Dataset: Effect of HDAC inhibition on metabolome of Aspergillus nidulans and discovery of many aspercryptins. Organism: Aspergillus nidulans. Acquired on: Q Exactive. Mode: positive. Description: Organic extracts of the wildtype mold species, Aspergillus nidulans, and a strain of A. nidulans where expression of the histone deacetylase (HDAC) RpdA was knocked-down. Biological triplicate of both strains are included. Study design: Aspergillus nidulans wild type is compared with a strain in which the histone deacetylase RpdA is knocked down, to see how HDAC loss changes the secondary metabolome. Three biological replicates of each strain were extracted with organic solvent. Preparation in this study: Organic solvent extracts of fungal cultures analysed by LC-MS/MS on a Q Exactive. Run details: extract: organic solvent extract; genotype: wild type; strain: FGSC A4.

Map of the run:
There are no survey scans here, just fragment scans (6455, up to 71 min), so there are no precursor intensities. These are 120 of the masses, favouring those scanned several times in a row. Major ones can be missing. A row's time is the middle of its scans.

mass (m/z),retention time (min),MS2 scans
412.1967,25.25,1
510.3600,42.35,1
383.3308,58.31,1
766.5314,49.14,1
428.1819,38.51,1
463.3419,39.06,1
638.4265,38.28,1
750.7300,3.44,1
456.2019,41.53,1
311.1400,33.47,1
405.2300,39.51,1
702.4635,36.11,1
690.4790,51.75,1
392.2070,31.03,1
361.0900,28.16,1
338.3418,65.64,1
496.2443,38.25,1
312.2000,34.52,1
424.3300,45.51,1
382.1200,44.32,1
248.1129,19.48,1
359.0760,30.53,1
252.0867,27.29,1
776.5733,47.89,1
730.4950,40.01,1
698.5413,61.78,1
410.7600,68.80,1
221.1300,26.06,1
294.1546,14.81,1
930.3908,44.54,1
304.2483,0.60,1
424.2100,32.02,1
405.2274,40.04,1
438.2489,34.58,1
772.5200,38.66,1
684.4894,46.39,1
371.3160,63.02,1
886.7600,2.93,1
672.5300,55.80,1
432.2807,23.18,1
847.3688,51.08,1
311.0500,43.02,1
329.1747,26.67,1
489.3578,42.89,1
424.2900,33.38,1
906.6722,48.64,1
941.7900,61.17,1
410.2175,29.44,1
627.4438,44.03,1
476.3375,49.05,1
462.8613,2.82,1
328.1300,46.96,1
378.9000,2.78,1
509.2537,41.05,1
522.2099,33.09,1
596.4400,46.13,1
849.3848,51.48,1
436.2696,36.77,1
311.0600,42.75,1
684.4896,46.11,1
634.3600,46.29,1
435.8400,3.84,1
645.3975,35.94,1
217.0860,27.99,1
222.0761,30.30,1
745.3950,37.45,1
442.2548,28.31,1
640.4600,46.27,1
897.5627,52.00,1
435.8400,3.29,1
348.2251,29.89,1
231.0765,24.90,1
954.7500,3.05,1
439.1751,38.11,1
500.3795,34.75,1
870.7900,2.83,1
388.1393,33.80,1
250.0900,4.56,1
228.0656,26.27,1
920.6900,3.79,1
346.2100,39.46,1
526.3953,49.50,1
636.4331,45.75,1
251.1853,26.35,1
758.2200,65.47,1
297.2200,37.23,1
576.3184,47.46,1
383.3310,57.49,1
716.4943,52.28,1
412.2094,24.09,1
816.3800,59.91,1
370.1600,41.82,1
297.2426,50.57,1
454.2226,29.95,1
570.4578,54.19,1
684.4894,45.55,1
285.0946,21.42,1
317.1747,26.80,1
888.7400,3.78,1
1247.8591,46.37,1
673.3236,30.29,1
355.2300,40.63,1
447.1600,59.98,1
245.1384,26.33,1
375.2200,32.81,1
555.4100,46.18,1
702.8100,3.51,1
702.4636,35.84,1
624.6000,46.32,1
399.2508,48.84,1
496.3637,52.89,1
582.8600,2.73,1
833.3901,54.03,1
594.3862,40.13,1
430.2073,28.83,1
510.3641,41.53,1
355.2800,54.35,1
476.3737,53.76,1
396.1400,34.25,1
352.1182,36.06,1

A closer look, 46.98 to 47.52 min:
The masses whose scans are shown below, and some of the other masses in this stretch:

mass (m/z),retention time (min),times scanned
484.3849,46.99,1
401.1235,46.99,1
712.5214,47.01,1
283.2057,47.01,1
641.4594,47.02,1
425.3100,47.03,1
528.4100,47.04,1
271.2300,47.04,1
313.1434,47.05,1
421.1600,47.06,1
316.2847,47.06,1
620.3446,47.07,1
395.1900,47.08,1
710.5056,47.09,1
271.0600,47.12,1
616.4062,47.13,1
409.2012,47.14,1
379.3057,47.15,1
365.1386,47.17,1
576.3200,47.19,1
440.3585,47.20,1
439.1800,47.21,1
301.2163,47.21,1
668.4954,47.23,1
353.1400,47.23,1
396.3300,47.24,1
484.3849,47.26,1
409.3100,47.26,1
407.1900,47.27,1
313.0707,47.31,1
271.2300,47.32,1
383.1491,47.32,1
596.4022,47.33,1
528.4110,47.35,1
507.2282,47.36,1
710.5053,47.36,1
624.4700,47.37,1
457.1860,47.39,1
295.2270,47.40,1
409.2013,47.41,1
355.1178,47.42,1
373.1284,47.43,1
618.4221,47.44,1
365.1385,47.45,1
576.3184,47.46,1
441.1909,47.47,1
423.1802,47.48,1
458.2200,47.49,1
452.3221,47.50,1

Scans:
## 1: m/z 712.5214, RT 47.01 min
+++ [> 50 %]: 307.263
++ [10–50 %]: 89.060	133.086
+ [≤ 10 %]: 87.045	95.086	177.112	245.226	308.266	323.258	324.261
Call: Ion C36H74NO12+, likely [M+NH4]+ of C36H70O12; structure open. Confidence 0.82. Class: Fatty Acyls.
Ranked candidates for C36H70O12 [M+NH4]+: CCCCCCC(O)CC=CCCCCCCCC(=O)OCCOCCOCCOCCOCCOCCOCCOCCOCCO (in silico) 0.10 | not listed 0.90
Fragment ions: 87.045 C4H7O2+ | 89.060 C4H9O2+ | 95.086 C7H11+ | 133.086 C6H13O3+ | 177.112 C8H17O4+ | 245.226 C18H29+ | 307.263 C20H35O2+ | 323.258 C20H35O3+

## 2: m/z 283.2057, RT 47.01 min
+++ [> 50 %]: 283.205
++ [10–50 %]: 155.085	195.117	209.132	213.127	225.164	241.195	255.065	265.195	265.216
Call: The ion is C20H27O+. Confidence 1.00.
Fragment ions: 155.085 C12H11+ (C8H16O lost) | 195.117 C15H15+ (C5H12O lost) | 209.132 C16H17+ (C4H10O lost) | 213.127 C15H17O+ (C5H10 lost) | 225.164 C17H21+ (C3H6O lost) | 241.195 C18H25+ (C2H2O lost) | 265.195 C20H25+ (H2O lost) | 283.205 precursor

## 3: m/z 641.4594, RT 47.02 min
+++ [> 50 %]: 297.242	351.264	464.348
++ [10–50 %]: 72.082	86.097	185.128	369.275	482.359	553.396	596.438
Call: Ion C32H61N6O7+, likely [M+NH4]+ of C32H57N5O7; structure open. Confidence 1.00. Class: Peptidomimetics.
Ranked candidates for C32H57N5O7 [M+NH4]+: emericellamide F, CCCCCCCCC(C)C1CC(=O)NCC(=O)NC(C(C)C)C(=O)NC(CC(C)C)C(=O)NC(C)C(=O)NC(C)C(=O)O1 0.07 | emericellamide E, CCCCCCCCCC1OC(=O)C(C)NC(=O)C(C)NC(=O)C(CC(C)C)NC(=O)C(C(C)C)NC(=O)CNC(=O)C1C 0.03 | not listed 0.90
Fragment ions: 72.082 C4H10N+ | 86.097 C5H12N+ | 185.128 C9H17N2O2+ | 297.242 C18H33O3+ | 553.396 C29H53N4O6+ (C3H8N2O lost) | 596.438 C31H58N5O6+ (CH3NO lost)

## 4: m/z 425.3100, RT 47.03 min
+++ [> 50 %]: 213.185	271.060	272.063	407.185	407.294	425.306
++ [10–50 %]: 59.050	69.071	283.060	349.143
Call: Low-mass fragments fit 69.071 C5H9+, 59.050 C3H7O+.

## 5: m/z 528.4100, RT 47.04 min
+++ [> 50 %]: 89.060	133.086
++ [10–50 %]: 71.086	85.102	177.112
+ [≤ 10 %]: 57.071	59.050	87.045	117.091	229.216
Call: [M+NH4]+ of C26H54O9; probably CCCCCCCCCCOCCOCCOCCOCCOCCOCCOCCOCCO or a near isomer. Confidence 0.70. Class: Organooxygen compounds.
Fragment ions: 57.071 C4H9+ | 59.050 C3H7O+ | 71.086 C5H11+ | 85.102 C6H13+ | 87.045 C4H7O2+ | 89.060 C4H9O2+ | 117.091 C6H13O2+ | 133.086 C6H13O3+ | 177.112 C8H17O4+ | 229.216 C14H29O2+

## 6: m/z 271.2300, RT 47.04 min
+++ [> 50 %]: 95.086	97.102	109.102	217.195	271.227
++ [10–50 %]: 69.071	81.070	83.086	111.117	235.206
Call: Low-mass fragments fit 69.071 C5H9+.

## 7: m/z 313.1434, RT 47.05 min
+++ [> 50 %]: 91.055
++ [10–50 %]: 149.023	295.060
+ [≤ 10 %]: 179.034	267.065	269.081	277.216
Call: Benzyl butyl phthalate, CCCCOC(=O)c1ccccc1C(=O)OCc1ccccc1 or a close isomer (C19H20O4, [M+H]+). Confidence 0.93.
Ranked candidates for C19H20O4 [M+H]+: Benzyl butyl phthalate, CCCCOC(=O)c1ccccc1C(=O)OCc1ccccc1 0.45 | not listed 0.55
Fragment ions: 91.055 C7H7+ | 149.023 C8H5O3+ (C11H16O lost) | 179.034 C9H7O4+ (C10H14 lost)

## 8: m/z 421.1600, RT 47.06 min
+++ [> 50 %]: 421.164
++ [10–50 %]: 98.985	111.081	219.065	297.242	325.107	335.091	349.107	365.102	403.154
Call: Low-mass fragments fit 111.081 C7H11O+.

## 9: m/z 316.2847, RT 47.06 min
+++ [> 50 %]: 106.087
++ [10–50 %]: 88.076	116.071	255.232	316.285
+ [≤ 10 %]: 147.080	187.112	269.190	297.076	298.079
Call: [M+H]+ of C18H37NO3; probably N,N-bis(2-hydroxyethyl)tetradecanamide, CCCCCCCCCCCCCC(=O)N(CCO)CCO or a near isomer. Confidence 0.71.
Fragment ions: 88.076 C4H10NO+ | 106.087 C4H12NO2+ | 116.071 C5H10NO2+ | 255.232 C16H31O2+ (C2H7NO lost) | 316.285 precursor

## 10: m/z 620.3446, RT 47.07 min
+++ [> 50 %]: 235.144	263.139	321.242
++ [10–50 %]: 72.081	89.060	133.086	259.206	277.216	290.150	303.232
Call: Ion C34H46N5O6+, likely [M+H]+ of C34H45N5O6; structure open. Confidence 0.79. Class: Carboxylic acids and derivatives.
Ranked candidates for C34H45N5O6 [M+H]+: C=CC(C)(C)Nc1ccccc1C(=O)CC1NC(=O)C(C(C)C)NC(=O)C(C(C)C)NC(=O)C(Cc2ccc(O)cc2)NC1=O (in silico) 0.12 | not listed 0.88
Fragment ions: 72.081 C4H10N+ | 235.144 C13H19N2O2+ | 259.206 C18H27O+ | 263.139 C14H19N2O3+ | 277.216 C18H29O2+ | 290.150 C15H20N3O3+ | 303.232 C20H31O2+ | 321.242 C20H33O3+

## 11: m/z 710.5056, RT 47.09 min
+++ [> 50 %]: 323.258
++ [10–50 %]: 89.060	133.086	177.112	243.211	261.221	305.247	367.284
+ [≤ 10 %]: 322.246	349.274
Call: Ion C36H72NO12+, likely [M+NH4]+ of C36H68O12; structure open. Confidence 0.78.
Fragment ions: 89.060 C4H9O2+ | 133.086 C6H13O3+ | 177.112 C8H17O4+ | 243.211 C18H27+ | 261.221 C18H29O+ | 305.247 C20H33O2+ | 323.258 C20H35O3+ | 349.274 C22H37O3+ | 367.284 C22H39O4+

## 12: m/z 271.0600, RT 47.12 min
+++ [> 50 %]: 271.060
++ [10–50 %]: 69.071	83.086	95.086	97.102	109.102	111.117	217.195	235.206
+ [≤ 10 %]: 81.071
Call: Low-mass fragments fit 83.086 C6H11+, 81.071 C6H9+, 69.071 C5H9+.

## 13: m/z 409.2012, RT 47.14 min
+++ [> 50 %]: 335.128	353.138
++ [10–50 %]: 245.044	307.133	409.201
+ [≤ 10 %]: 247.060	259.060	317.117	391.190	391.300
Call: The ion is C25H29O5+. Confidence 1.00.
Fragment ions: 245.044 C13H9O5+ (C12H20 lost) | 247.060 C13H11O5+ (C12H18 lost) | 259.060 C14H11O5+ (C11H18 lost) | 307.133 C20H19O3+ (C5H10O2 lost) | 335.128 C21H19O4+ (C4H10O lost) | 353.138 C21H21O5+ (C4H8 lost) | 391.190 C25H27O4+ (H2O lost) | 409.201 precursor

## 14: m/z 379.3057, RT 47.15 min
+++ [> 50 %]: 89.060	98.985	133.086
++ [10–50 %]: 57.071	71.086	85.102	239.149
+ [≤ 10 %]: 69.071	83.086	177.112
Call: [M+H]+ of C20H42O6; a weak lead is 2-[2-[2-[2-(2-decoxyethoxy)ethoxy]ethoxy]ethoxy]ethanol, CCCCCCCCCCOCCOCCOCCOCCOCCO or something close to it. Confidence 0.59. Class: Organooxygen compounds.
Fragment ions: 57.071 C4H9+ | 69.071 C5H9+ | 71.086 C5H11+ | 83.086 C6H11+ | 85.102 C6H13+ | 89.060 C4H9O2+ | 133.086 C6H13O3+ | 177.112 C8H17O4+ | 239.149 C10H23O6+ (C10H20 lost)

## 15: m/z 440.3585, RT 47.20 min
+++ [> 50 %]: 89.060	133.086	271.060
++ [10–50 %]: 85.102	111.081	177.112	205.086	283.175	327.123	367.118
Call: Ion C22H50NO7+, likely [M+NH4]+ of C22H46O7; structure open. Confidence 0.75.
Ranked candidates for C22H46O7 [M+NH4]+: CCCCCCCCCCOCCOCCOCCOCCOCCOCCO 0.43 | not listed 0.57
Fragment ions: 85.102 C6H13+ | 89.060 C4H9O2+ | 111.081 C7H11O+ | 133.086 C6H13O3+ | 177.112 C8H17O4+ | 283.175 C12H27O7+ (C10H23N lost)

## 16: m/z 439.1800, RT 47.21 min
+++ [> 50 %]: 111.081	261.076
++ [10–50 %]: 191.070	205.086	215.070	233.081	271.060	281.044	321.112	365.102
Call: Reads as metal adduct ion. Confidence 0.58.

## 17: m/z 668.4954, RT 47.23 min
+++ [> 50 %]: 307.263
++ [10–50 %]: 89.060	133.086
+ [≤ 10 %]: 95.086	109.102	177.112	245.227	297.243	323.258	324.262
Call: Ion C34H70NO11+, likely [M+NH4]+ of C34H66O11; structure open. Confidence 0.71.
Ranked candidates for C34H66O11 [M+NH4]+: CCCCCCC(O)CC=CCCCCCCCC(=O)OCCOCCOCCOCCOCCOCCOCCOCCO (in silico) 0.12 | not listed 0.88
Fragment ions: 89.060 C4H9O2+ | 95.086 C7H11+ | 109.102 C8H13+ | 133.086 C6H13O3+ | 177.112 C8H17O4+ | 245.227 C18H29+ | 297.243 C18H33O3+ | 307.263 C20H35O2+ | 323.258 C20H35O3+

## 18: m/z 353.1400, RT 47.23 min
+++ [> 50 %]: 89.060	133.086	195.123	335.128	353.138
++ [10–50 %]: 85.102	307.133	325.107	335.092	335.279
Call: Candidate ion formulas, none certain: C21H21O5+, score 0.76. Assuming C21H21O5+: assigned ions: 335.128 C21H19O4+, 325.107 C19H17O5+, 307.133 C20H19O3+, 85.102 C6H13+.

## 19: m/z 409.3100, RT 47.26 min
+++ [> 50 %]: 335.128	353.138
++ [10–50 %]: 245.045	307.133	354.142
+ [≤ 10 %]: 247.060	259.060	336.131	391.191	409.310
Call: The ion is C28H41O2+. Another ion of the same compound would help confirm this. Some main peaks are unassigned, so the spectrum may be mixed.

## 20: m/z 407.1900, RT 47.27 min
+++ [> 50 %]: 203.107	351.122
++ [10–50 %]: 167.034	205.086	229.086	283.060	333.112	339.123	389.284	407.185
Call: Likely calcium adduct ion: CaC16H35N2O5S+. Confidence 0.57.

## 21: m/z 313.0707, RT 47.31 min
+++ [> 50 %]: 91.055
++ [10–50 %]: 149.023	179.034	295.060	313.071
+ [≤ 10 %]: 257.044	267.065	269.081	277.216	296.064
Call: Ion C17H13O6+, likely [M+H]+ of C17H12O6; structure open. Confidence 0.74.
Fragment ions: 91.055 C7H7+ | 149.023 C8H5O3+ (C9H8O3 lost) | 179.034 C9H7O4+ (C8H6O2 lost) | 267.065 C16H11O4+ (CH2O2 lost) | 269.081 C16H13O4+ (CO2 lost) | 295.060 C17H11O5+ (H2O lost) | 313.071 precursor

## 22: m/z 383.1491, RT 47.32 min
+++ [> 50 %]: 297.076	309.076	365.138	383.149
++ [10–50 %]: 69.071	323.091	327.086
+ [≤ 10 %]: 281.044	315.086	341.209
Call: Ion C22H23O6+, likely [M+H]+ of C22H22O6; structure open. Confidence 0.98.
Fragment ions: 69.071 C5H9+ | 281.044 C16H9O5+ (C6H14O lost) | 297.076 C17H13O5+ (C5H10O lost) | 309.076 C18H13O5+ (C4H10O lost) | 315.086 C17H15O6+ (C5H8 lost) | 323.091 C19H15O5+ (C3H8O lost) | 327.086 C18H15O6+ (C4H8 lost) | 365.138 C22H21O5+ (H2O lost) | 383.149 precursor

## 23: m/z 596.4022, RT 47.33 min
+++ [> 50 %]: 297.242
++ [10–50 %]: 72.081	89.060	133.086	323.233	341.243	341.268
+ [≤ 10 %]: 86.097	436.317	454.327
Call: Ion C30H54N5O7+, likely [M+H]+ of C30H53N5O7; structure open. Confidence 0.85.
Fragment ions: 72.081 C4H10N+ | 86.097 C5H12N+ | 323.233 C18H31N2O3+ | 436.317 C24H42N3O4+ (C6H12N2O3 lost) | 454.327 C24H44N3O5+ (C6H10N2O2 lost)

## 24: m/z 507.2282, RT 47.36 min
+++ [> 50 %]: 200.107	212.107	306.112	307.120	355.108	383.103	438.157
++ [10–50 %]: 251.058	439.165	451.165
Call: Ion C32H31N2O4+, likely [M+H]+ of C32H30N2O4; structure open. Confidence 0.99.
Ranked candidates for C32H30N2O4 [M+H]+: Asterriquinone CT5, CC(C)=CCc1[nH]c2ccccc2c1C1=C(O)C(=O)C(c2c(CC=C(C)C)[nH]c3ccccc23)=C(O)C1=O 0.16 | CC(C)=CCc1ccc2c(C3=C(O)C(=O)C(c4c(CC=C(C)C)[nH]c5ccccc45)=C(O)C3=O)c[nH]c2c1 0.07 | Demethylasterriquinone B1, C=CC(C)(C)c1[nH]c2ccccc2c1C1=C(O)C(=O)C(c2c[nH]c3c(CC=C(C)C)cccc23)=C(O)C1=O 0.04 | not listed 0.73
Fragment ions: 200.107 C13H14NO+ | 212.107 C14H14NO+ | 251.058 C15H9NO3+• | 306.112 C19H16NO3+ | 307.120 C19H17NO3+• | 355.108 C22H15N2O3+ (C10H16O lost) | 383.103 C23H15N2O4+ (C9H16 lost) | 438.157 C27H22N2O4+• | 439.165 C27H23N2O4+ (C5H8 lost) | 451.165 C28H23N2O4+ (C4H8 lost)

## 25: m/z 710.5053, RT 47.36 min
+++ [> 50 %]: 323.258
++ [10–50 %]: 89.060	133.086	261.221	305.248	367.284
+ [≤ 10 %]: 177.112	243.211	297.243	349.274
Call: Ion C36H72NO12+, likely [M+NH4]+ of C36H68O12; structure open. Confidence 0.78.
Fragment ions: 89.060 C4H9O2+ | 133.086 C6H13O3+ | 177.112 C8H17O4+ | 243.211 C18H27+ | 261.221 C18H29O+ | 297.243 C18H33O3+ | 305.248 C20H33O2+ | 323.258 C20H35O3+ | 349.274 C22H37O3+ | 367.284 C22H39O4+

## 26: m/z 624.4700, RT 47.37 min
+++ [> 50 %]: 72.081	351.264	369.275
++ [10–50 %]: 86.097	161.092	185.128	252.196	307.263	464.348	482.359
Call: The ion is C32H66NO10+. Confidence 0.93. Class: Fatty Acyls. This scan alone may not settle the call.
Fragment ions: 252.196 C15H26NO2+ | 307.263 C20H35O2+

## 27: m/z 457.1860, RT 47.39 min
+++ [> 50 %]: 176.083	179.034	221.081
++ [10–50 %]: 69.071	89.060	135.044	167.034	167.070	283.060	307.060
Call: Ion C25H29O8+, likely [M+H]+ of C25H28O8; structure open. Confidence 0.96.
Fragment ions: 69.071 C5H9+ | 89.060 C4H9O2+ | 135.044 C8H7O2+ | 167.034 C8H7O4+ | 167.070 C9H11O3+ | 176.083 C11H12O2+• | 179.034 C9H7O4+ | 221.081 C12H13O4+ | 283.060 C16H11O5+ (C9H18O3 lost)

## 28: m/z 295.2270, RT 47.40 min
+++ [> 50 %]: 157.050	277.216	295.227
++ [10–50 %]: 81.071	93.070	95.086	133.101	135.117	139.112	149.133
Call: The ion is C18H31O3+. Confidence 1.00.
Fragment ions: 81.071 C6H9+ | 93.070 C7H9+ | 95.086 C7H11+ | 133.101 C10H13+ (C8H18O3 lost) | 135.117 C10H15+ (C8H16O3 lost) | 139.112 C9H15O+ (C9H16O2 lost) | 149.133 C11H17+ (C7H14O3 lost) | 277.216 C18H29O2+ (H2O lost) | 295.227 precursor

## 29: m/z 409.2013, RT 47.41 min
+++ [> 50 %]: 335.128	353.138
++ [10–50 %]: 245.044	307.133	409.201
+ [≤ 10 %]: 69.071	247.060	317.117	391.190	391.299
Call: The ion is C25H29O5+. Confidence 1.00.
Fragment ions: 69.071 C5H9+ | 245.044 C13H9O5+ (C12H20 lost) | 247.060 C13H11O5+ (C12H18 lost) | 307.133 C20H19O3+ (C5H10O2 lost) | 335.128 C21H19O4+ (C4H10O lost) | 353.138 C21H21O5+ (C4H8 lost) | 391.190 C25H27O4+ (H2O lost) | 409.201 precursor

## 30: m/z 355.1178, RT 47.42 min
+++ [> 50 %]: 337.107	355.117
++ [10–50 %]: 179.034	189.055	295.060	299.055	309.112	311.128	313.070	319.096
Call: The ion is C20H19O6+. Confidence 1.00.
Fragment ions: 179.034 C9H7O4+ (C11H12O2 lost) | 189.055 C11H9O3+ (C9H10O3 lost) | 295.060 C17H11O5+ (C3H8O lost) | 299.055 C16H11O6+ (C4H8 lost) | 309.112 C19H17O4+ (CH2O2 lost) | 311.128 C19H19O4+ (CO2 lost) | 313.070 C17H13O6+ (C3H6 lost) | 319.096 C20H15O4+ (2 H2O lost) | 337.107 C20H17O5+ (H2O lost) | 355.117 precursor

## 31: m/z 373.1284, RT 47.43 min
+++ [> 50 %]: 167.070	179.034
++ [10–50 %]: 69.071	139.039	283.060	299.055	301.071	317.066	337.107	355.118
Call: The ion is C20H21O7+. Confidence 0.99.
Fragment ions: 69.071 C5H9+ | 139.039 C7H7O3+ | 167.070 C9H11O3+ | 179.034 C9H7O4+ (C11H14O3 lost) | 283.060 C16H11O5+ (C4H10O2 lost) | 299.055 C16H11O6+ (C4H10O lost) | 301.071 C16H13O6+ (C4H8O lost) | 317.066 C16H13O7+ (C4H8 lost) | 337.107 C20H17O5+ (2 H2O lost) | 355.118 C20H19O6+ (H2O lost)

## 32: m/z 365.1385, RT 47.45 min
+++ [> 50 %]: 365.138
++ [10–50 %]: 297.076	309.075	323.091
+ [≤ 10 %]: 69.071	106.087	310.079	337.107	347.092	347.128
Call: Level 4: C22H21O5+.
Fragment ions: 69.071 C5H9+ | 297.076 C17H13O5+ (C5H8 lost) | 309.075 C18H13O5+ (C4H8 lost) | 323.091 C19H15O5+ (C3H6 lost) | 365.138 precursor

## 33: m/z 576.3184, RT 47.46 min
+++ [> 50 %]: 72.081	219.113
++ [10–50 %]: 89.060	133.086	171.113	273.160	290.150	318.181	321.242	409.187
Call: Ion C32H42N5O5+, likely [M+H]+ of C32H41N5O5; structure open. Confidence 0.71.
Fragment ions: 72.081 C4H10N+ | 171.113 C8H15N2O2+ | 219.113 C12H15N2O2+ | 273.160 C16H21N2O2+ | 290.150 C15H20N3O3+ | 318.181 C17H24N3O3+ | 321.242 C20H33O3+ | 409.187 C22H25N4O4+ (C10H17NO lost)

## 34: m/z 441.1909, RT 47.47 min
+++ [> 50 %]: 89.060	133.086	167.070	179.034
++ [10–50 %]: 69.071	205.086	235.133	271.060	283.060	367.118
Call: Ion C25H29O7+, likely [M+H]+ of C25H28O7; structure open. Confidence 0.92.
Fragment ions: 69.071 C5H9+ | 167.070 C9H11O3+ | 179.034 C9H7O4+ | 205.086 C12H13O3+ | 235.133 C14H19O3+ | 271.060 C15H11O5+ (C10H18O2 lost) | 283.060 C16H11O5+ (C9H18O2 lost) | 367.118 C21H19O6+ (C4H10O lost)

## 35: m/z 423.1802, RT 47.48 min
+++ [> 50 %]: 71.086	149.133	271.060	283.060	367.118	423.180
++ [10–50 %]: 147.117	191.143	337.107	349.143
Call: Ion C25H27O6+, likely [M+H]+ of C25H26O6; structure open. Confidence 0.92.
Fragment ions: 71.086 C5H11+ | 147.117 C11H15+ | 149.133 C11H17+ | 191.143 C13H19O+ | 271.060 C15H11O5+ (C10H16O lost) | 283.060 C16H11O5+ (C9H16O lost) | 337.107 C20H17O5+ (C5H10O lost) | 349.143 C22H21O4+ (C3H6O2 lost) | 367.118 C21H19O6+ (C4H8 lost) | 423.180 precursor

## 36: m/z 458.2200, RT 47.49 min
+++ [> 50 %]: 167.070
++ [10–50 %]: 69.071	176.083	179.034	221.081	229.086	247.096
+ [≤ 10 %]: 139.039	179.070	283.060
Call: Low-mass fragments fit 69.071 C5H9+. Candidate ion formulas, none certain: C22H36NO7S+, score 0.20.

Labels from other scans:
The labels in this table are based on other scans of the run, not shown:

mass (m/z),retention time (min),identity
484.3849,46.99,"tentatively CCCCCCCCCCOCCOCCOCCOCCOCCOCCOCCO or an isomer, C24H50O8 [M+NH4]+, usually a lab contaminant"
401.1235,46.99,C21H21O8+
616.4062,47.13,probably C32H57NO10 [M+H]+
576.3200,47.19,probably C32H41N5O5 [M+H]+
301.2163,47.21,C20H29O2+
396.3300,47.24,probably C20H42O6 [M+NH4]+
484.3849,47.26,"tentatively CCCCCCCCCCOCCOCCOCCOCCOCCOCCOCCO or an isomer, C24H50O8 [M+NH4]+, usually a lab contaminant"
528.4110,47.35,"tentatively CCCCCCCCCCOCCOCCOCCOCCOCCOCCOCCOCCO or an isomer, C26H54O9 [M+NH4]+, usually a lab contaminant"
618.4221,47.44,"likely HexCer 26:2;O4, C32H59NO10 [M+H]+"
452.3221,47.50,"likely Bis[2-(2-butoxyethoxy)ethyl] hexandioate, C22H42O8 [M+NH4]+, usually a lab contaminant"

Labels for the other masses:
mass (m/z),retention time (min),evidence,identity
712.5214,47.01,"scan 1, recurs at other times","probably C36H70O12 [M+NH4]+ (perhaps background, or a peak's tail)"
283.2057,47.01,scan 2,C20H27O+
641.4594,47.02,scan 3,probably C32H57N5O7 [M+NH4]+
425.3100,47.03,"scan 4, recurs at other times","unknown (perhaps background, or a peak's tail)"
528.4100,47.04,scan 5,"likely CCCCCCCCCCOCCOCCOCCOCCOCCOCCOCCOCCO or an isomer, C26H54O9 [M+NH4]+, usually a lab contaminant"
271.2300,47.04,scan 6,unknown
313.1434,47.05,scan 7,"Benzyl butyl phthalate or an isomer, C19H20O4 [M+H]+, usually a lab contaminant"
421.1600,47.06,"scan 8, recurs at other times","unknown (perhaps background, or a peak's tail)"
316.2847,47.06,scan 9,"likely N,N-bis(2-hydroxyethyl)tetradecanamide or an isomer, C18H37NO3 [M+H]+, usually a lab contaminant"
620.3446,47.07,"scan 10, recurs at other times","probably C34H45N5O6 [M+H]+ (perhaps background, or a peak's tail)"
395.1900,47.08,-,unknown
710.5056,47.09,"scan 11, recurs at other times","probably C36H68O12 [M+NH4]+ (perhaps background, or a peak's tail)"
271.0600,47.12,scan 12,unknown
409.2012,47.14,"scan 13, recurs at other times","C25H29O5+ (perhaps background, or a peak's tail)"
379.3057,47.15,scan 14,"tentatively 2-[2-[2-[2-(2-decoxyethoxy)ethoxy]ethoxy]ethoxy]ethanol or an isomer, C20H42O6 [M+H]+, usually a lab contaminant"
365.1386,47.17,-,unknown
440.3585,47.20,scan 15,probably C22H46O7 [M+NH4]+
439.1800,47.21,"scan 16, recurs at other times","probably a metal adduct ion (perhaps background, or a peak's tail)"
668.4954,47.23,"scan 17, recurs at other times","probably C34H66O11 [M+NH4]+ (perhaps background, or a peak's tail)"
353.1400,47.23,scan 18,unknown
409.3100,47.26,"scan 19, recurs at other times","probably C28H41O2+ (the spectrum may be mixed) (perhaps background, or a peak's tail)"
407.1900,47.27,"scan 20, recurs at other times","probably a calcium adduct ion (perhaps background, or a peak's tail)"
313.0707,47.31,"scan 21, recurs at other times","probably C17H12O6 [M+H]+ (perhaps background, or a peak's tail)"
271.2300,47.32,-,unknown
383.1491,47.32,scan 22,probably C22H22O6 [M+H]+
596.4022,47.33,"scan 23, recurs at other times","probably C30H53N5O7 [M+H]+ (perhaps background, or a peak's tail)"
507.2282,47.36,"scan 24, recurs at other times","probably C32H30N2O4 [M+H]+ (perhaps background, or a peak's tail)"
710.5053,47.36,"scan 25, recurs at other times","probably C36H68O12 [M+NH4]+ (perhaps background, or a peak's tail)"
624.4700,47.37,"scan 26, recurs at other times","probably C32H66NO10+ (perhaps background, or a peak's tail)"
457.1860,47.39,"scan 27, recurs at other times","probably C25H28O8 [M+H]+ (perhaps background, or a peak's tail)"
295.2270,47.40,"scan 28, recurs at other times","C18H31O3+ (perhaps background, or a peak's tail)"
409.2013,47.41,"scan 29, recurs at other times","C25H29O5+ (perhaps background, or a peak's tail)"
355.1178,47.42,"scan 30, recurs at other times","C20H19O6+ (perhaps background, or a peak's tail)"
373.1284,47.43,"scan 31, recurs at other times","C20H21O7+ (perhaps background, or a peak's tail)"
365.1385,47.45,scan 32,C22H21O5+
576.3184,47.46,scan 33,probably C32H41N5O5 [M+H]+
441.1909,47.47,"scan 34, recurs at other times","probably C25H28O7 [M+H]+ (perhaps background, or a peak's tail)"
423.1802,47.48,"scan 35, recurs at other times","probably C25H26O6 [M+H]+ (perhaps background, or a peak's tail)"
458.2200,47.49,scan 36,unknown